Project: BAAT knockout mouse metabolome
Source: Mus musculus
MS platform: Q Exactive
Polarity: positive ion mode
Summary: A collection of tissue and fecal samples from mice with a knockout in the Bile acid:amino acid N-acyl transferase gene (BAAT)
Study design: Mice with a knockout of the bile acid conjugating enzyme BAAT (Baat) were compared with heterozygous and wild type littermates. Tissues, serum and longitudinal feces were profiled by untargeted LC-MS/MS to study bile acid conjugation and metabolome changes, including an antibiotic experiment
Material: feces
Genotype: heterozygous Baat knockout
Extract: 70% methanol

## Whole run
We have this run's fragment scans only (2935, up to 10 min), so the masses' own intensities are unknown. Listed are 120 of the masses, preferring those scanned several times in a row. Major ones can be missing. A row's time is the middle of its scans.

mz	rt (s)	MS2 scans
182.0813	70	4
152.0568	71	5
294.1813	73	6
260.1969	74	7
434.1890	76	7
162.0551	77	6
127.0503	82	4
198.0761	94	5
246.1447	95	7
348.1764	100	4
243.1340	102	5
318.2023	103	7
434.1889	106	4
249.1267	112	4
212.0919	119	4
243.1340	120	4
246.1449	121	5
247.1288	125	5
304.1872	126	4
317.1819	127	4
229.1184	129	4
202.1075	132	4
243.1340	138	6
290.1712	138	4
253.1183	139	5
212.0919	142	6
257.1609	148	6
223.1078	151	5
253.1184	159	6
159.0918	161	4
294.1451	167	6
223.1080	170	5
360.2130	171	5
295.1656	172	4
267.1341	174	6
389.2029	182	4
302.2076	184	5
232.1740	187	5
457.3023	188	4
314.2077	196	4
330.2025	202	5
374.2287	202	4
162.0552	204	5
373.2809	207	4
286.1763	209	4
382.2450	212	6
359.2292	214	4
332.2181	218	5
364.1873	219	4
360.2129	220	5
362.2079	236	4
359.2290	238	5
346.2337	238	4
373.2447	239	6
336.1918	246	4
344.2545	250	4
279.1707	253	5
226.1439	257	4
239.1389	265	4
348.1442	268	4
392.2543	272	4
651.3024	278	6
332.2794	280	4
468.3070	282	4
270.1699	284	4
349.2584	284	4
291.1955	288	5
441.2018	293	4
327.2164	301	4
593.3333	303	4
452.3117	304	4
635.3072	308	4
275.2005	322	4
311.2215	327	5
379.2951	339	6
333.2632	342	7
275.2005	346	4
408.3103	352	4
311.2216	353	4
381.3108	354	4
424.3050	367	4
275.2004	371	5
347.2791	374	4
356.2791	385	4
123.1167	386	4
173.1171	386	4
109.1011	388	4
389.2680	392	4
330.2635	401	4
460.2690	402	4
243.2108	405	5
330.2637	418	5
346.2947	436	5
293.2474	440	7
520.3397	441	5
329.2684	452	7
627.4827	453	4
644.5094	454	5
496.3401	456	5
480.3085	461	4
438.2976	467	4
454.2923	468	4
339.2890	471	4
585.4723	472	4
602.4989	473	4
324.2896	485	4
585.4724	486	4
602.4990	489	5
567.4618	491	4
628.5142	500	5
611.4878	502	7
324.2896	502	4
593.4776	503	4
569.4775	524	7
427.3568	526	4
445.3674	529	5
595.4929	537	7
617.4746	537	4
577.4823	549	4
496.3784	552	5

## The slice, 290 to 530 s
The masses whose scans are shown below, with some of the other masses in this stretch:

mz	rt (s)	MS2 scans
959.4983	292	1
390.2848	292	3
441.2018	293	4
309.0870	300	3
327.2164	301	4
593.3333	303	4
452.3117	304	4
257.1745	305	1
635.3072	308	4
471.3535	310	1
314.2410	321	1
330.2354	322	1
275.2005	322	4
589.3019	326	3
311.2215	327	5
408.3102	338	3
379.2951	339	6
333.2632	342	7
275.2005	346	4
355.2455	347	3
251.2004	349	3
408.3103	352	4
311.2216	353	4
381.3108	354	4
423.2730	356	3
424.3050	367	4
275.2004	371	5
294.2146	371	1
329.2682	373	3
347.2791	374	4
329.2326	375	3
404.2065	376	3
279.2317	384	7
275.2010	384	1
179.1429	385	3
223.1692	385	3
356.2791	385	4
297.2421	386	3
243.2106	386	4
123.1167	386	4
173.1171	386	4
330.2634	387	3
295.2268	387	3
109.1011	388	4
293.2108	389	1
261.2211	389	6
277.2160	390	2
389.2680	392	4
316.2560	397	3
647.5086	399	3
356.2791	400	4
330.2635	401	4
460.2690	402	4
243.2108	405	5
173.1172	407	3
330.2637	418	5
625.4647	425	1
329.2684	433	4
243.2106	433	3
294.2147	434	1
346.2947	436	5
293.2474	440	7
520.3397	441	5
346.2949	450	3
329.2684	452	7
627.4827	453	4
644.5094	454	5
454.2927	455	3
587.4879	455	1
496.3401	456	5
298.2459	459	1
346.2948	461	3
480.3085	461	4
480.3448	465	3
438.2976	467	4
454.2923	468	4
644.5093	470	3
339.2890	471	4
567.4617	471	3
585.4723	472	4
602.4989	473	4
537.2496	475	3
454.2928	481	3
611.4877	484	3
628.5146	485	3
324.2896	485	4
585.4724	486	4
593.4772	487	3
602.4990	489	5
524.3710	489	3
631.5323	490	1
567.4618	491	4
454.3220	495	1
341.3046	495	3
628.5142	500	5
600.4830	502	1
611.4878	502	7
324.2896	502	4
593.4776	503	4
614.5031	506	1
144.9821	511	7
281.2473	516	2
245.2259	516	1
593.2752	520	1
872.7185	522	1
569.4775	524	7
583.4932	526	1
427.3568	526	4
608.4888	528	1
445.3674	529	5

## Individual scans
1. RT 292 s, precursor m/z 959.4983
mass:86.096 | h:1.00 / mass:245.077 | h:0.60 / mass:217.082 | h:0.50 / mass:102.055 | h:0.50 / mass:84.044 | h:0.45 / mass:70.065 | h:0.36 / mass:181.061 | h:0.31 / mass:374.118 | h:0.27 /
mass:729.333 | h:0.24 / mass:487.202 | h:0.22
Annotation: Small ions: 102.055 C4H8NO2+, 86.096 C5H12N+, 84.044 C4H6NO+, 70.065 C4H8N+. Often a marker: 86.096 (leucine or isoleucine immonium), 84.044 (glutamate or glutamine fragment), 70.065 (proline immonium); isomers are possible.

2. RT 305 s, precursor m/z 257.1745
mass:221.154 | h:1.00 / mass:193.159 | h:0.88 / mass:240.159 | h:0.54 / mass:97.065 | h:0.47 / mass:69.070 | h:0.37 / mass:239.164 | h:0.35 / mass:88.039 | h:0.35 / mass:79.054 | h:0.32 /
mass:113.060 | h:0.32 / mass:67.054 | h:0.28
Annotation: Likely formula C14H24O4 ([M+H]+, ion C14H25O4+). (p = 0.90).
Assigned peaks:
- 67.054: C5H7+
- 69.070: C5H9+
- 79.054: C6H7+
- 97.065: C6H9O+
- 113.060: C6H9O2+
- 193.159: C13H21O+
- 221.154: C14H21O2+
- 239.164: C14H23O3+

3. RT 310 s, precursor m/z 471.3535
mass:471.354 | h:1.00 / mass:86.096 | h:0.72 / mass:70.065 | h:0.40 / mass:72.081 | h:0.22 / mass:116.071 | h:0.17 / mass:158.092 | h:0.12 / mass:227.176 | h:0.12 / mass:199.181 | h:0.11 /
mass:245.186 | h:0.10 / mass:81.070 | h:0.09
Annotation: Likely formula C24H46N4O5 ([M+H]+, ion C24H47N4O5+). (p = 0.90). Likely class: Carboxylic acids and derivatives.
Candidates for C24H46N4O5 [M+H]+, with the chance of each:
- 0.05 N=C(N)NCCCC(NC(=O)CCCCCCCC1OC1CCCCCCCCO)C(=O)O (in silico)
- 0.05 N=C(N)NCCCC(NC(=O)CCCCCCCCCCCCCCCCC(=O)O)C(=O)O (in silico)
- 0.90 not listed
Assigned peaks:
- 70.065: C4H8N+
- 72.081: C4H10N+
- 81.070: C6H9+
- 86.096: C5H12N+
- 116.071: C5H10NO2+
- 158.092: C6H12N3O2+
- 199.181: C11H23N2O+
- 227.176: C12H23N2O2+
- 245.186: C12H25N2O3+
- 471.354: C24H47N4O5+ (precursor)

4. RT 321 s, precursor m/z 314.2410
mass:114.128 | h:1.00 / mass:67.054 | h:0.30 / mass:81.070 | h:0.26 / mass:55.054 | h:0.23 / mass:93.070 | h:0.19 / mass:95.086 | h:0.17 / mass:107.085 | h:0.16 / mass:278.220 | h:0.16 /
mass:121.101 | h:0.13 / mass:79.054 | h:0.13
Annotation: Tentative composition C18H33O4+. What was isolated is the M+1 isotope of that ion. (p = 0.62)

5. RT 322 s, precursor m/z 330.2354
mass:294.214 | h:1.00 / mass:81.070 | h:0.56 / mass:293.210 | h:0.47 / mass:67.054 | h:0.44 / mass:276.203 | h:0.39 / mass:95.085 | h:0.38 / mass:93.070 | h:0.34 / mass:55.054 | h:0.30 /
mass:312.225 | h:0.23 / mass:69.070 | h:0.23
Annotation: Ion formula C18H33O5+; adduct and structure open. (p = 0.94) Likely class: Fatty Acyls. What was isolated is the M+1 isotope of that ion.

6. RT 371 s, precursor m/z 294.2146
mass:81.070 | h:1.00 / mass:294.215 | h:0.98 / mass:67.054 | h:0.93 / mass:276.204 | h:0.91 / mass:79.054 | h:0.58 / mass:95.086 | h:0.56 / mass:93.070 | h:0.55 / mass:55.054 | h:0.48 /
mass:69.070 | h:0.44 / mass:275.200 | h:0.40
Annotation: Ion formula C18H29O3+; adduct and structure open. (p = 0.98) Likely class: Fatty Acyls. What was isolated is the M+1 isotope of that ion.

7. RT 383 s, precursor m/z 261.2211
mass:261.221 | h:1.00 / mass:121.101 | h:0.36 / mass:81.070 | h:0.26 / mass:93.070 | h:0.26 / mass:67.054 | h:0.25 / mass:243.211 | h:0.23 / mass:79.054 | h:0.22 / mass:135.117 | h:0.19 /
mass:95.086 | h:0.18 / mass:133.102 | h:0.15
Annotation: Ion formula C18H29O+; adduct and structure open. (p = 1.00).
Assigned peaks:
- 67.054: C5H7+
- 79.054: C6H7+
- 81.070: C6H9+
- 93.070: C7H9+
- 95.086: C7H11+
- 121.101: C9H13+
- 133.102: C10H13+
- 135.117: C10H15+
- 243.211: C18H27+
- 261.221: C18H29O+ (precursor)

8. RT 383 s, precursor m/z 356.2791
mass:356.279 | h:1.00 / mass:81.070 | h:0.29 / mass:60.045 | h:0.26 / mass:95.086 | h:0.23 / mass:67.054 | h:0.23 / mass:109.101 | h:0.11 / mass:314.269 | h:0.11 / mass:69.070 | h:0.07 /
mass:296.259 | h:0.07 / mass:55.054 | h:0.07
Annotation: Ion formula C20H38NO4+; adduct and structure open. (p = 1.00).
Assigned peaks:
- 55.054: C4H7+
- 60.045: C2H6NO+
- 67.054: C5H7+
- 69.070: C5H9+
- 81.070: C6H9+
- 95.086: C7H11+
- 109.101: C8H13+
- 296.259: C18H34NO2+
- 314.269: C18H36NO3+
- 356.279: C20H38NO4+ (precursor)

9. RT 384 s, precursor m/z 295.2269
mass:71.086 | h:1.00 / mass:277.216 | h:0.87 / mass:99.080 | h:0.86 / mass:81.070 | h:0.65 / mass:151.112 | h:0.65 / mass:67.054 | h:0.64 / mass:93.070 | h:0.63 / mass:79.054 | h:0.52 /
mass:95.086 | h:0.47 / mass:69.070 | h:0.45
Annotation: Ion formula C18H31O3+; adduct and structure open. (p = 1.00).
Assigned peaks:
- 67.054: C5H7+
- 69.070: C5H9+
- 71.086: C5H11+
- 79.054: C6H7+
- 81.070: C6H9+
- 93.070: C7H9+
- 95.086: C7H11+
- 99.080: C6H11O+
- 151.112: C10H15O+
- 277.216: C18H29O2+

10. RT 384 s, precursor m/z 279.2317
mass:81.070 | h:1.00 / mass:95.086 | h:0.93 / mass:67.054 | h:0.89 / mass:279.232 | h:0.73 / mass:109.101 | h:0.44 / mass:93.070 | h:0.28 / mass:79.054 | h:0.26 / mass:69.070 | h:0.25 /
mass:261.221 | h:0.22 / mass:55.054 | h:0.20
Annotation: Ion formula C18H31O2+; adduct and structure open. (p = 1.00). Likely class: Fatty Acyls.
Assigned peaks:
- 55.054: C4H7+
- 67.054: C5H7+
- 69.070: C5H9+
- 79.054: C6H7+
- 81.070: C6H9+
- 93.070: C7H9+
- 95.086: C7H11+
- 109.101: C8H13+
- 261.221: C18H29O+
- 279.232: C18H31O2+ (precursor)

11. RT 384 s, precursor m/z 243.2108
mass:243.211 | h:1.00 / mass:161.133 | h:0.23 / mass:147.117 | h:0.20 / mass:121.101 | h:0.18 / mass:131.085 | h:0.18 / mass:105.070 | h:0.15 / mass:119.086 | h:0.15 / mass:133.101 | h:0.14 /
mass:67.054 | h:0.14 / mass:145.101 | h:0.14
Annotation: Ion formula C18H27+; adduct and structure open. (p = 1.00).
Assigned peaks:
- 67.054: C5H7+
- 105.070: C8H9+
- 119.086: C9H11+
- 121.101: C9H13+
- 131.085: C10H11+
- 133.101: C10H13+
- 145.101: C11H13+
- 147.117: C11H15+
- 161.133: C12H17+
- 243.211: C18H27+ (precursor)

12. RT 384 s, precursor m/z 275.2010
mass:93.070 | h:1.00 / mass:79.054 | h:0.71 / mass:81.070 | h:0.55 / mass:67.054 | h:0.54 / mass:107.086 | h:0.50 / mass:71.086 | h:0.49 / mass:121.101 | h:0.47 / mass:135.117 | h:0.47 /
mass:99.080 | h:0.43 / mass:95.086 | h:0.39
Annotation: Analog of FA 18:4; mass difference -2.0157, -H2. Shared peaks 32, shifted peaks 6. So [M+H]+ of C18H26O2. Reads as two fewer hydrogens (one more ring or double bond). The formula is firmer than the structure.
Assigned peaks:
- 67.054: C5H7+
- 71.086: C5H11+
- 79.054: C6H7+
- 81.070: C6H9+
- 93.070: C7H9+
- 95.086: C7H11+
- 99.080: C6H11O+
- 107.086: C8H11+
- 121.101: C9H13+
- 135.117: C10H15+

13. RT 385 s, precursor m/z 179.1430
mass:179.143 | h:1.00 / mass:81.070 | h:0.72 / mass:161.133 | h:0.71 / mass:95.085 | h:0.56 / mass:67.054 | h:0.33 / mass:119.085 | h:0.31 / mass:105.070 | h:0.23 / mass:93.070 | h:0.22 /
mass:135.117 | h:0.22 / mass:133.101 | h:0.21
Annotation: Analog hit: 12-Hydroxy lauric acid | O=C(O)CCCCCCCCCCCO | [M+H-2H2O]+ | delta -2.0157 | -H2. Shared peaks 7, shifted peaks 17. That gives C12H19O+. The scaffold is a hypothesis.
Assigned peaks:
- 67.054: C5H7+
- 81.070: C6H9+
- 93.070: C7H9+
- 95.085: C7H11+
- 105.070: C8H9+
- 119.085: C9H11+
- 133.101: C10H13+
- 135.117: C10H15+
- 161.133: C12H17+
- 179.143: C12H19O+ (precursor)

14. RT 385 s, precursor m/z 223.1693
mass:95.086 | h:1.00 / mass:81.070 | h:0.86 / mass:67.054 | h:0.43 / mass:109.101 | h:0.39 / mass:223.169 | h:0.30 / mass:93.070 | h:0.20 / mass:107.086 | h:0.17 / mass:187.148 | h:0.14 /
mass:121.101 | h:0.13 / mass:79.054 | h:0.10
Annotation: Ion formula C14H23O2+; adduct and structure open. (p = 1.00).
Assigned peaks:
- 67.054: C5H7+
- 79.054: C6H7+
- 81.070: C6H9+
- 93.070: C7H9+
- 95.086: C7H11+
- 107.086: C8H11+
- 109.101: C8H13+
- 121.101: C9H13+
- 187.148: C14H19+
- 223.169: C14H23O2+ (precursor)

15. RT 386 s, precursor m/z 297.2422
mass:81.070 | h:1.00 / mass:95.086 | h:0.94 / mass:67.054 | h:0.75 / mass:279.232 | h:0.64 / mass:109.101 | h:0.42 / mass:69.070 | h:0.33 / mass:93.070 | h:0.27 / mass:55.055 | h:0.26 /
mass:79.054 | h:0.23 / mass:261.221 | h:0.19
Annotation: Ion formula C18H33O3+; adduct and structure open. (p = 1.00).
Assigned peaks:
- 55.055: C4H7+
- 67.054: C5H7+
- 69.070: C5H9+
- 79.054: C6H7+
- 81.070: C6H9+
- 93.070: C7H9+
- 95.086: C7H11+
- 109.101: C8H13+
- 261.221: C18H29O+
- 279.232: C18H31O2+

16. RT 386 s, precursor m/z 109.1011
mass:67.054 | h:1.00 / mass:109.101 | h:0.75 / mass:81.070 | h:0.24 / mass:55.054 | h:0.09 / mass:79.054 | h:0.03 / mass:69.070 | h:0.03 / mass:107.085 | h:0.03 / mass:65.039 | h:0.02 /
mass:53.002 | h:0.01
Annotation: Ion formula C8H13+; adduct and structure open. (p = 1.00).
Assigned peaks:
- 55.054: C4H7+
- 67.054: C5H7+
- 81.070: C6H9+
- 109.101: C8H13+ (precursor)

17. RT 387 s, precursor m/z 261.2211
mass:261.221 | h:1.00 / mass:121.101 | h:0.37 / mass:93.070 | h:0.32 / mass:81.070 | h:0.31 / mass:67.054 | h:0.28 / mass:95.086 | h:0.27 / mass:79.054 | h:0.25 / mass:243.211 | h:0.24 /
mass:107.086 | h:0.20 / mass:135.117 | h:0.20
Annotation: Ion formula C18H29O+; adduct and structure open. (p = 1.00).
Assigned peaks:
- 67.054: C5H7+
- 79.054: C6H7+
- 81.070: C6H9+
- 93.070: C7H9+
- 95.086: C7H11+
- 107.086: C8H11+
- 121.101: C9H13+
- 135.117: C10H15+
- 243.211: C18H27+
- 261.221: C18H29O+ (precursor)

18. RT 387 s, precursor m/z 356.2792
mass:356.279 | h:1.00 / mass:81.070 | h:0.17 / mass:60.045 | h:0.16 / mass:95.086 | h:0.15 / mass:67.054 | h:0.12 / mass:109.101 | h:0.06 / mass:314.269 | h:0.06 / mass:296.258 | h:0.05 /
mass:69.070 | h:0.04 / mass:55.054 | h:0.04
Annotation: Ion formula C20H38NO4+; adduct and structure open. (p = 1.00).
Assigned peaks:
- 55.054: C4H7+
- 60.045: C2H6NO+
- 67.054: C5H7+
- 69.070: C5H9+
- 81.070: C6H9+
- 95.086: C7H11+
- 109.101: C8H13+
- 296.258: C18H34NO2+
- 314.269: C18H36NO3+
- 356.279: C20H38NO4+ (precursor)

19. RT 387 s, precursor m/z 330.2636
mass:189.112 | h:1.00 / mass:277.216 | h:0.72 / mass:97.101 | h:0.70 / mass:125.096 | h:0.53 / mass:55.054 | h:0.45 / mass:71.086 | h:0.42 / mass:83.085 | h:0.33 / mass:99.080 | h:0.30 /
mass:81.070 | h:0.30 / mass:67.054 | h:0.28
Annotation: Ion formula C18H36NO4+; adduct and structure open. (p = 1.00). Likely class: Fatty Acyls.
Assigned peaks:
- 55.054: C4H7+
- 67.054: C5H7+
- 71.086: C5H11+
- 81.070: C6H9+
- 83.085: C6H11+
- 97.101: C7H13+
- 99.080: C6H11O+
- 125.096: C8H13O+
- 189.112: C9H17O4+
- 277.216: C18H29O2+

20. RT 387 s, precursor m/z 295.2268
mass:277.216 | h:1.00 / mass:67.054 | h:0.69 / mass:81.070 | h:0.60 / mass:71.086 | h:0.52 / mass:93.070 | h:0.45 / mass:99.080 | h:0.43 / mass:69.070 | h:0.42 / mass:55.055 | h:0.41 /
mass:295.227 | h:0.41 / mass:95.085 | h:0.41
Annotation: Ion formula C18H31O3+; adduct and structure open. (p = 1.00).
Assigned peaks:
- 55.055: C4H7+
- 67.054: C5H7+
- 69.070: C5H9+
- 71.086: C5H11+
- 81.070: C6H9+
- 93.070: C7H9+
- 95.085: C7H11+
- 99.080: C6H11O+
- 277.216: C18H29O2+
- 295.227: C18H31O3+ (precursor)

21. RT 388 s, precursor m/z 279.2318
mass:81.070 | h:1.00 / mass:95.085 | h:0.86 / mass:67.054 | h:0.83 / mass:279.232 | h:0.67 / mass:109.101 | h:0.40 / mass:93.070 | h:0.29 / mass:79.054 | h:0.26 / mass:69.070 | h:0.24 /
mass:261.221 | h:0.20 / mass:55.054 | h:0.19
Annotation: Ion formula C18H31O2+; adduct and structure open. (p = 1.00). Likely class: Fatty Acyls.
Assigned peaks:
- 55.054: C4H7+
- 67.054: C5H7+
- 69.070: C5H9+
- 79.054: C6H7+
- 81.070: C6H9+
- 93.070: C7H9+
- 95.085: C7H11+
- 109.101: C8H13+
- 261.221: C18H29O+
- 279.232: C18H31O2+ (precursor)

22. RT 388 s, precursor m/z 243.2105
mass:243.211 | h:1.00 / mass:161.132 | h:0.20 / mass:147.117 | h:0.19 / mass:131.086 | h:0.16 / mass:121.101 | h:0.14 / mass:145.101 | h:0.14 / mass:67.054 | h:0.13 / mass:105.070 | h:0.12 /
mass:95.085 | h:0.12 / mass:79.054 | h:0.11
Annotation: Ion formula C18H27+; adduct and structure open. (p = 1.00).
Assigned peaks:
- 67.054: C5H7+
- 79.054: C6H7+
- 95.085: C7H11+
- 105.070: C8H9+
- 121.101: C9H13+
- 131.086: C10H11+
- 145.101: C11H13+
- 147.117: C11H15+
- 161.132: C12H17+
- 243.211: C18H27+ (precursor)

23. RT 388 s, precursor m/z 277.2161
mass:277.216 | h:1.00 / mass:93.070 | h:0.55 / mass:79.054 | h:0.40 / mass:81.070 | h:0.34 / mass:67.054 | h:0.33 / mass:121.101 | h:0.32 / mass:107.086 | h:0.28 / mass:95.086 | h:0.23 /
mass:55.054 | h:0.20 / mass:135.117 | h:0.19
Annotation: Ion formula C18H29O2+; adduct and structure open. (p = 1.00).
Assigned peaks:
- 55.054: C4H7+
- 67.054: C5H7+
- 79.054: C6H7+
- 81.070: C6H9+
- 93.070: C7H9+
- 95.086: C7H11+
- 107.086: C8H11+
- 121.101: C9H13+
- 135.117: C10H15+
- 277.216: C18H29O2+ (precursor)

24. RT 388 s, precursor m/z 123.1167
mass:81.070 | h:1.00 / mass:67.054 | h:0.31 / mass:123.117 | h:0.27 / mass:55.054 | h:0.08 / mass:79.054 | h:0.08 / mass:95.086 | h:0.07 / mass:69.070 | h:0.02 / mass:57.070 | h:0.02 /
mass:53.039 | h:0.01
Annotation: Ion formula C9H15+; adduct and structure open. (p = 1.00).
Assigned peaks:
- 55.054: C4H7+
- 67.054: C5H7+
- 79.054: C6H7+
- 81.070: C6H9+
- 95.086: C7H11+
- 123.117: C9H15+ (precursor)

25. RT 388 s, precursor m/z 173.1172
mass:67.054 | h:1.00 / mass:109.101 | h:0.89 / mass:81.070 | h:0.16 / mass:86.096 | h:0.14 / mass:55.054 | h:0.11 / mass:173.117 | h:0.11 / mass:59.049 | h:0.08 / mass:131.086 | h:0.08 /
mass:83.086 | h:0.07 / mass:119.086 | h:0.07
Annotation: Precursor ion composition C9H17O3+; no structure assigned.
Assigned peaks:
- 55.054: C4H7+
- 59.049: C3H7O+
- 67.054: C5H7+
- 81.070: C6H9+
- 83.086: C6H11+
- 109.101: C8H13+
- 119.086: C9H11+
- 173.117: C9H17O3+ (precursor)

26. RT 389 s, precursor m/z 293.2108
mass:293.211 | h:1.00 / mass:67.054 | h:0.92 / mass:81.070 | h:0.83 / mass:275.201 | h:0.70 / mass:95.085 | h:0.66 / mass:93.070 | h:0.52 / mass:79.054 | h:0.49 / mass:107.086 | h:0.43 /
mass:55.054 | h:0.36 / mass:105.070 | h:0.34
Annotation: Ion formula C18H29O3+; adduct and structure open. (p = 1.00). Likely class: Fatty Acyls.
Assigned peaks:
- 55.054: C4H7+
- 67.054: C5H7+
- 79.054: C6H7+
- 81.070: C6H9+
- 93.070: C7H9+
- 95.085: C7H11+
- 105.070: C8H9+
- 107.086: C8H11+
- 275.201: C18H27O2+
- 293.211: C18H29O3+ (precursor)

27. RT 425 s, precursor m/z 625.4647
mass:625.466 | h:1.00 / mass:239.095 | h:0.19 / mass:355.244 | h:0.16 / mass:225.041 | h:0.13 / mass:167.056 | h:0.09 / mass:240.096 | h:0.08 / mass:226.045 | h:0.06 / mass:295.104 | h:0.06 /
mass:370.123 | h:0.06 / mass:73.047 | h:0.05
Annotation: Ion formula C34H66NaO8+; adduct and structure open. Another ion of the same compound would help confirm this.

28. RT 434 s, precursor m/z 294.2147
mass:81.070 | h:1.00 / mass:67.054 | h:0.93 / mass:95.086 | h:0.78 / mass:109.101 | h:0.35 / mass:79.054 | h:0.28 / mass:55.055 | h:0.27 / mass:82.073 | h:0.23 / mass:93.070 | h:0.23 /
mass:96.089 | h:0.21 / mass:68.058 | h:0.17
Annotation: Likely the lipid FA 18:4;O (C18H28O3, [M+H]+). What was isolated is the M+1 isotope of that ion. (p = 0.71)

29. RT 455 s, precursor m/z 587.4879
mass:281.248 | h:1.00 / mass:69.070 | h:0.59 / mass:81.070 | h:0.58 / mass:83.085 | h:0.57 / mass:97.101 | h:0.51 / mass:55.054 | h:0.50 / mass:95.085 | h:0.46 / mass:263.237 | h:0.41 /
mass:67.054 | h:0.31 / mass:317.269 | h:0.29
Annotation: Tentative composition C34H67O7+. (p = 0.89). Likely class: Fatty Acyls.
Assigned peaks:
- 55.054: C4H7+
- 67.054: C5H7+
- 69.070: C5H9+
- 81.070: C6H9+
- 83.085: C6H11+
- 95.085: C7H11+
- 97.101: C7H13+
- 263.237: C18H31O+
- 281.248: C18H33O2+
- 317.269: C18H37O4+

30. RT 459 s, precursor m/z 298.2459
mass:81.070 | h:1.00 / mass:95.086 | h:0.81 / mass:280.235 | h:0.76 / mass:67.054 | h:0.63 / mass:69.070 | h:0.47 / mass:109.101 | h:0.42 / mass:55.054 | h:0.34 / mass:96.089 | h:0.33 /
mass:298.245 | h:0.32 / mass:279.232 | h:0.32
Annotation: Ion formula C18H33O3+; adduct and structure open. What was isolated is the M+1 isotope of that ion. (p = 0.98)

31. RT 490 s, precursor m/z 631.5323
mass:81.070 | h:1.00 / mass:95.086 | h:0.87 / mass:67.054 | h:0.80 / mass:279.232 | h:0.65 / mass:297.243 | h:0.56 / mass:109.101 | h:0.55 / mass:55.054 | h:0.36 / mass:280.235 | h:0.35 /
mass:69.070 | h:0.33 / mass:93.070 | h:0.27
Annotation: Candidate ion formulas, none certain: C37H75O5S+, score 0.10. Small ions: 109.101 C8H13+, 95.086 C7H11+, 93.070 C7H9+, 81.070 C6H9+, 69.070 C5H9+, 67.054 C5H7+, 55.054 C4H7+.

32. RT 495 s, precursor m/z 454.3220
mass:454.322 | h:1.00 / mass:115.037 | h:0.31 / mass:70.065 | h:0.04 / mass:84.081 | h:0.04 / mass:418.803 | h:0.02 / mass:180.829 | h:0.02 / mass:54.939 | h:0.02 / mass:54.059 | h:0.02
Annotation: Small ions: 84.081 C5H10N+, 70.065 C4H8N+.

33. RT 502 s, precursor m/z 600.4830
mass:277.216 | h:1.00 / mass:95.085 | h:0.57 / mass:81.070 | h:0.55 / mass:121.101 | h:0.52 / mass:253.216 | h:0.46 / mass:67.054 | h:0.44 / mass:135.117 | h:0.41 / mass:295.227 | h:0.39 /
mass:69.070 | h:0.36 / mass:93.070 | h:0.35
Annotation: Likely formula C34H62O7 ([M+NH4]+, ion C34H66NO7+). (p = 0.87).
Assigned peaks:
- 67.054: C5H7+
- 69.070: C5H9+
- 81.070: C6H9+
- 93.070: C7H9+
- 95.085: C7H11+
- 121.101: C9H13+
- 135.117: C10H15+
- 253.216: C16H29O2+
- 277.216: C18H29O2+
- 295.227: C18H31O3+

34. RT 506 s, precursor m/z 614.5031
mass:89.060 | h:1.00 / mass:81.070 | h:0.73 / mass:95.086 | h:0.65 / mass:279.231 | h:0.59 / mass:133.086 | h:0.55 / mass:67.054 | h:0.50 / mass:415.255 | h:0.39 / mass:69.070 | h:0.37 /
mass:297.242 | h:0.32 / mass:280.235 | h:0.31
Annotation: Small ions: 133.086 C6H13O3+, 95.086 C7H11+, 89.060 C4H9O2+, 81.070 C6H9+, 69.070 C5H9+, 67.054 C5H7+. Often a marker: 133.086 (polyethylene glycol unit), 89.060 (polyethylene glycol unit); isomers are possible.

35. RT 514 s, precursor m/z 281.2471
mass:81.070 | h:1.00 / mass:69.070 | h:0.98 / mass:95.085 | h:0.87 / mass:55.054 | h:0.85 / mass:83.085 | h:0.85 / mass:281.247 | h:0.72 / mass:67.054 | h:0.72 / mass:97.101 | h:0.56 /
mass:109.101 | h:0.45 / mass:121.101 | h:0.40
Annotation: [M+H]+ of FA 18:2, C18H32O2; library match, given at the level the spectrum supports. Compound class: fatty acid.
Assigned peaks:
- 55.054: C4H7+
- 67.054: C5H7+
- 69.070: C5H9+
- 81.070: C6H9+
- 83.085: C6H11+
- 95.085: C7H11+
- 97.101: C7H13+
- 109.101: C8H13+
- 121.101: C9H13+
- 281.247: C18H33O2+ (precursor)

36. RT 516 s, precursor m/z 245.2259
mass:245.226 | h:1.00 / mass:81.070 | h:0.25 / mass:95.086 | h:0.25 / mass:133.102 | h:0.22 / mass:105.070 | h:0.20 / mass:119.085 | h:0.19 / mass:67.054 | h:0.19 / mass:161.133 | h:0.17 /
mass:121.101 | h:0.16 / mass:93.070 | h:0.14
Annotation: Appears at about the same time as scan 35, and the two masses fit one molecule, C18H32O2, as [M+H]+ there and [M+H-2H2O]+ here. Going by this scan only: Small ions: 161.133 C12H17+, 133.102 C10H13+, 121.101 C9H13+, 119.085 C9H11+, 105.070 C8H9+, 95.086 C7H11+, 93.070 C7H9+, 81.070 C6H9+, 67.054 C5H7+.

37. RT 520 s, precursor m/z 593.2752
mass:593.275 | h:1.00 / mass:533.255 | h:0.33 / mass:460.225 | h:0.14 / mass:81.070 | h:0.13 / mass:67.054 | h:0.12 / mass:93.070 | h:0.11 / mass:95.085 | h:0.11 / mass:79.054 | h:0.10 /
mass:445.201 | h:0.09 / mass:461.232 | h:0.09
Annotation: Tentative composition C32H42NaO9+. A better scan would help confirm this. (p = 0.54).
Candidates for C32H42O9 [M+Na]+, with the chance of each:
- 0.07 CC(=O)OC1OC(C)(C2CC(C)C(C)C(=O)O2)C2CCC3C4CC5OC56C(OC(C)=O)C=CC(=O)C6(C)C4CCC132
- 0.04 CC(=O)OCC1=C(C)CC(C(C)C2CCC3C4CC5OC56C(OC(C)=O)C=CC(=O)C6(CO)C4CCC23C)OC1=O
- 0.04 CC(=O)OC1CC(CC(O)CCCCCCC=CCCc2ccc3c(c2)OCO3)OC2(C1)CC1OC(=O)C=CC1O2
- 0.85 not listed
Assigned peaks:
- 67.054: C5H7+
- 79.054: C6H7+
- 81.070: C6H9+
- 93.070: C7H9+
- 95.085: C7H11+
- 460.225: C29H32O5+•
- 533.255: C32H37O7+
- 593.275: C32H42NaO9+ (precursor)

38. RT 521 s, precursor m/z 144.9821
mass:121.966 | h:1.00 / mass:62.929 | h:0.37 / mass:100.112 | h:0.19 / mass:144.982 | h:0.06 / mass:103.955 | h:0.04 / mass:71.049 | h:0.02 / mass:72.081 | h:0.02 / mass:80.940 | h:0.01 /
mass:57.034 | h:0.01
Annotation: Likely inorganic or metal-containing ion. (p = 0.80)

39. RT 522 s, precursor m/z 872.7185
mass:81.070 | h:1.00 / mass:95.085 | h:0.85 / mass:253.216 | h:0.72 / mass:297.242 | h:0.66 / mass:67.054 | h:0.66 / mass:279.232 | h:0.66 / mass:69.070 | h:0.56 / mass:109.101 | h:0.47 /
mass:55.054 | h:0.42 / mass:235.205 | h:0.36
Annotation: Tentative composition C50H98NO10+.
Assigned peaks:
- 55.054: C4H7+
- 67.054: C5H7+
- 69.070: C5H9+
- 81.070: C6H9+
- 95.085: C7H11+
- 109.101: C8H13+
- 235.205: C16H27O+
- 253.216: C16H29O2+
- 279.232: C18H31O2+
- 297.242: C18H33O3+

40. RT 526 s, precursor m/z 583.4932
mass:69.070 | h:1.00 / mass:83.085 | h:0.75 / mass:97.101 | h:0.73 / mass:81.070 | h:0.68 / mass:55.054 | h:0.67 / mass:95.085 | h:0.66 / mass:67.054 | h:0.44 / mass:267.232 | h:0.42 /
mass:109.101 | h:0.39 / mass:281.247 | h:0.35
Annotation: Candidate ion formulas, none certain: C35H67O6+, score 0.89. If right, neutral C35H66O6, [M+H]+. If C35H67O6+: fragments: 281.247 C18H33O2+, 267.232 C17H31O2+, 109.101 C8H13+, 97.101 C7H13+, 95.085 C7H11+, 83.085 C6H11+, 81.070 C6H9+, 69.070 C5H9+, 67.054 C5H7+, 55.054 C4H7+.

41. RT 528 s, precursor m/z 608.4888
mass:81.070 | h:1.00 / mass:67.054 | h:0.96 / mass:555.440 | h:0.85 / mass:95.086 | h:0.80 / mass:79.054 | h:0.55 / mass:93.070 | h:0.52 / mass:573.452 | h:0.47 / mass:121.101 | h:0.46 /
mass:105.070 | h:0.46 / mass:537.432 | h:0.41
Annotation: Candidate ion formulas, none certain: C36H66NO6+, score 0.89. If C36H66NO6+: peaks explained: 573.452 C36H61O5+, 555.440 C36H59O4+, 537.432 C36H57O3+, 121.101 C9H13+, 105.070 C8H9+, 95.086 C7H11+, 93.070 C7H9+, 81.070 C6H9+, 79.054 C6H7+, 67.054 C5H7+. Mass differences fit H2O + NH3 to 573.452.

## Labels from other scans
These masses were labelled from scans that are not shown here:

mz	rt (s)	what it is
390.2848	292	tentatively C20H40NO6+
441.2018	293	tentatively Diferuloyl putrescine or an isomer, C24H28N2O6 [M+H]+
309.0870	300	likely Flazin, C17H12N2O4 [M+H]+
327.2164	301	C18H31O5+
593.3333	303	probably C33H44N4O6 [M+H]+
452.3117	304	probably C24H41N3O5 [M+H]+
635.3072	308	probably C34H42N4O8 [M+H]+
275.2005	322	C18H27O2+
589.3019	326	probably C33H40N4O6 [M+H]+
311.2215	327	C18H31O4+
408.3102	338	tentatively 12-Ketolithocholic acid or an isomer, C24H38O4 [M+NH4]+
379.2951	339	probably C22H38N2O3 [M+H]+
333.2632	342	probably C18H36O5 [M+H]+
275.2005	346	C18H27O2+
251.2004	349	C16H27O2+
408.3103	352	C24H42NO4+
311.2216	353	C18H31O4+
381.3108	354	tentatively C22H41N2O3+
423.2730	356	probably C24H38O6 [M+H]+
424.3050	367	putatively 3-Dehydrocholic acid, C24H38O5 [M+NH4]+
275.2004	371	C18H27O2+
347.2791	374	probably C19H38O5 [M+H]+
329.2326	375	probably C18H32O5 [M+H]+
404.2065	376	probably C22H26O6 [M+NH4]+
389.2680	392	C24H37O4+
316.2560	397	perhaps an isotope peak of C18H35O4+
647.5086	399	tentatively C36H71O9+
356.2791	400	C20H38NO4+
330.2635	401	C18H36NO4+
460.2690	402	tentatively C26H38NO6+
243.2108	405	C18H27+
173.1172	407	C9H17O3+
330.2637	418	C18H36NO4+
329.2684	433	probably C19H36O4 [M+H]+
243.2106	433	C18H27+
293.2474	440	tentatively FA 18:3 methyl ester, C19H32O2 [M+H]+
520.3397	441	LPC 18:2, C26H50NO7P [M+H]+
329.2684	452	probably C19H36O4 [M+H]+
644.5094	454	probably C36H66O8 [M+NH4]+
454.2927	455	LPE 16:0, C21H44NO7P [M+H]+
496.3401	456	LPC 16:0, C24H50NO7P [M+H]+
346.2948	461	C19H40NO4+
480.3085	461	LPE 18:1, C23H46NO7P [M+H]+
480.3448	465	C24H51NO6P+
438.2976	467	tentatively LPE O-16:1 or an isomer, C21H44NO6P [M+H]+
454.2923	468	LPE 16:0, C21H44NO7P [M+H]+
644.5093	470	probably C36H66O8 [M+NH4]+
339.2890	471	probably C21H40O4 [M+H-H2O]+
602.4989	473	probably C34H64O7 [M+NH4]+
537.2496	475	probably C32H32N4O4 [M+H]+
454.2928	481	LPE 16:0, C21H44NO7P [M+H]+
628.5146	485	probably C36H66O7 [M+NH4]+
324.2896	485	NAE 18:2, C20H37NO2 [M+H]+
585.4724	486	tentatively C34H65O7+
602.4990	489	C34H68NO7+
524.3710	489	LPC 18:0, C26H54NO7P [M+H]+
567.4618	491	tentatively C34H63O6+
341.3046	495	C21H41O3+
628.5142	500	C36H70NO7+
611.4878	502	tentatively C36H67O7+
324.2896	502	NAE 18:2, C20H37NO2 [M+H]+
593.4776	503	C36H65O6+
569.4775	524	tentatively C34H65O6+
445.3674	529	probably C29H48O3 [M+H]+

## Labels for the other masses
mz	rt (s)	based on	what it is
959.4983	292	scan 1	unknown
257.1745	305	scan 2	probably C14H24O4 [M+H]+
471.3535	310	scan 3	probably C24H46N4O5 [M+H]+
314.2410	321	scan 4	perhaps an isotope peak of C18H33O4+
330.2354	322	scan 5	perhaps an isotope peak of C18H33O5+
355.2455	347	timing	probably [M+Na]+ of the molecule that gives 333.2632 (C18H36O5)
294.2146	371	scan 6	perhaps an isotope peak of C18H29O3+
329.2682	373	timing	probably [M+H-H2O]+ of the molecule that gives 347.2791 (C19H38O5)
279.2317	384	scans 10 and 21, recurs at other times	C18H31O2+ (perhaps background, or a peak's tail)
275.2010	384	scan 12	probably C18H26O2 [M+H]+
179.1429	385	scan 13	C12H19O+
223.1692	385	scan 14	C14H23O2+
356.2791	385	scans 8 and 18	C20H38NO4+
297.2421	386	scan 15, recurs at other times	C18H33O3+ (perhaps background, or a peak's tail)
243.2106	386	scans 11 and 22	C18H27+
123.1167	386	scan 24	C9H15+
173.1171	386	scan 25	C9H17O3+
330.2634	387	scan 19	C18H36NO4+
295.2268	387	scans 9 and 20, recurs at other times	C18H31O3+ (perhaps background, or a peak's tail)
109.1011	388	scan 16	C8H13+
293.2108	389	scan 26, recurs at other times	C18H29O3+ (perhaps background, or a peak's tail)
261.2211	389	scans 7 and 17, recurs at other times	C18H29O+ (perhaps background, or a peak's tail)
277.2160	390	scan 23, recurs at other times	C18H29O2+ (perhaps background, or a peak's tail)
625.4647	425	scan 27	probably C34H66NaO8+
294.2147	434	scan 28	perhaps an isotope peak of C18H29O3+
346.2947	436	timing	probably [M+NH4]+ of the molecule that gives 329.2684 (C19H36O4)
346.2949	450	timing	probably [M+NH4]+ of the molecule that gives 329.2684 (C19H36O4)
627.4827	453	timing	probably [M+H]+ of the molecule that gives 644.5094 (C36H66O8)
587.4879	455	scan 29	tentatively C34H67O7+
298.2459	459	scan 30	perhaps an isotope peak of C18H33O3+
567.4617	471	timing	probably [M+H-H2O]+ of the molecule that gives 602.4989 (C34H64O7)
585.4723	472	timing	probably [M+H]+ of the molecule that gives 602.4989 (C34H64O7)
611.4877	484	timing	probably [M+H]+ of the molecule that gives 628.5146 (C36H66O7)
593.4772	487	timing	probably [M+H-H2O]+ of the molecule that gives 628.5146 (C36H66O7)
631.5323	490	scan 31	unknown
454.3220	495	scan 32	unknown
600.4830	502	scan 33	probably C34H62O7 [M+NH4]+
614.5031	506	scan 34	unknown
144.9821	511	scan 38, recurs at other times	probably an inorganic or metal-containing ion (perhaps background, or a peak's tail)
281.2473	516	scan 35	putatively FA 18:2, C18H32O2 [M+H]+
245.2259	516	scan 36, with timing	probably [M+H-2H2O]+ of the molecule that gives 281.2473 (putatively FA 18:2)
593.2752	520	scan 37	tentatively C32H42NaO9+
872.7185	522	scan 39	tentatively C50H98NO10+
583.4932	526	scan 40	unknown
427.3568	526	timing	probably [M+H-H2O]+ of the molecule that gives 445.3674 (C29H48O3)
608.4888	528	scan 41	unknown

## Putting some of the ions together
- At 342 s, 2 masses probably come from one molecule, C18H36O5: 333.2632 [M+H]+ and 355.2455 [M+Na]+.
- At 374 s, 2 masses probably come from one molecule, C19H38O5: 347.2791 [M+H]+ and 329.2682 [M+H-H2O]+.
- At 433 s, 2 masses probably come from one molecule, C19H36O4: 329.2684 [M+H]+ and 346.2947 [M+NH4]+.
- At 452 s, 2 masses probably come from one molecule, C19H36O4: 329.2684 [M+H]+ and 346.2949 [M+NH4]+.
- At 454 s, 2 masses probably come from one molecule, C36H66O8: 644.5094 [M+NH4]+ and 627.4827 [M+H]+.
- At 473 s, 3 masses probably come from one molecule, C34H64O7: 602.4989 [M+NH4]+, 585.4723 [M+H]+ and 567.4617 [M+H-H2O]+.
- At 485 s, 3 masses probably come from one molecule, C36H66O7: 628.5146 [M+NH4]+, 611.4877 [M+H]+ and 593.4772 [M+H-H2O]+.
- At 516 s, 2 masses probably come from one molecule, putatively FA 18:2 (C18H32O2): 281.2473 [M+H]+ and 245.2259 [M+H-2H2O]+.
- At 529 s, 2 masses probably come from one molecule, C29H48O3: 445.3674 [M+H]+ and 427.3568 [M+H-H2O]+.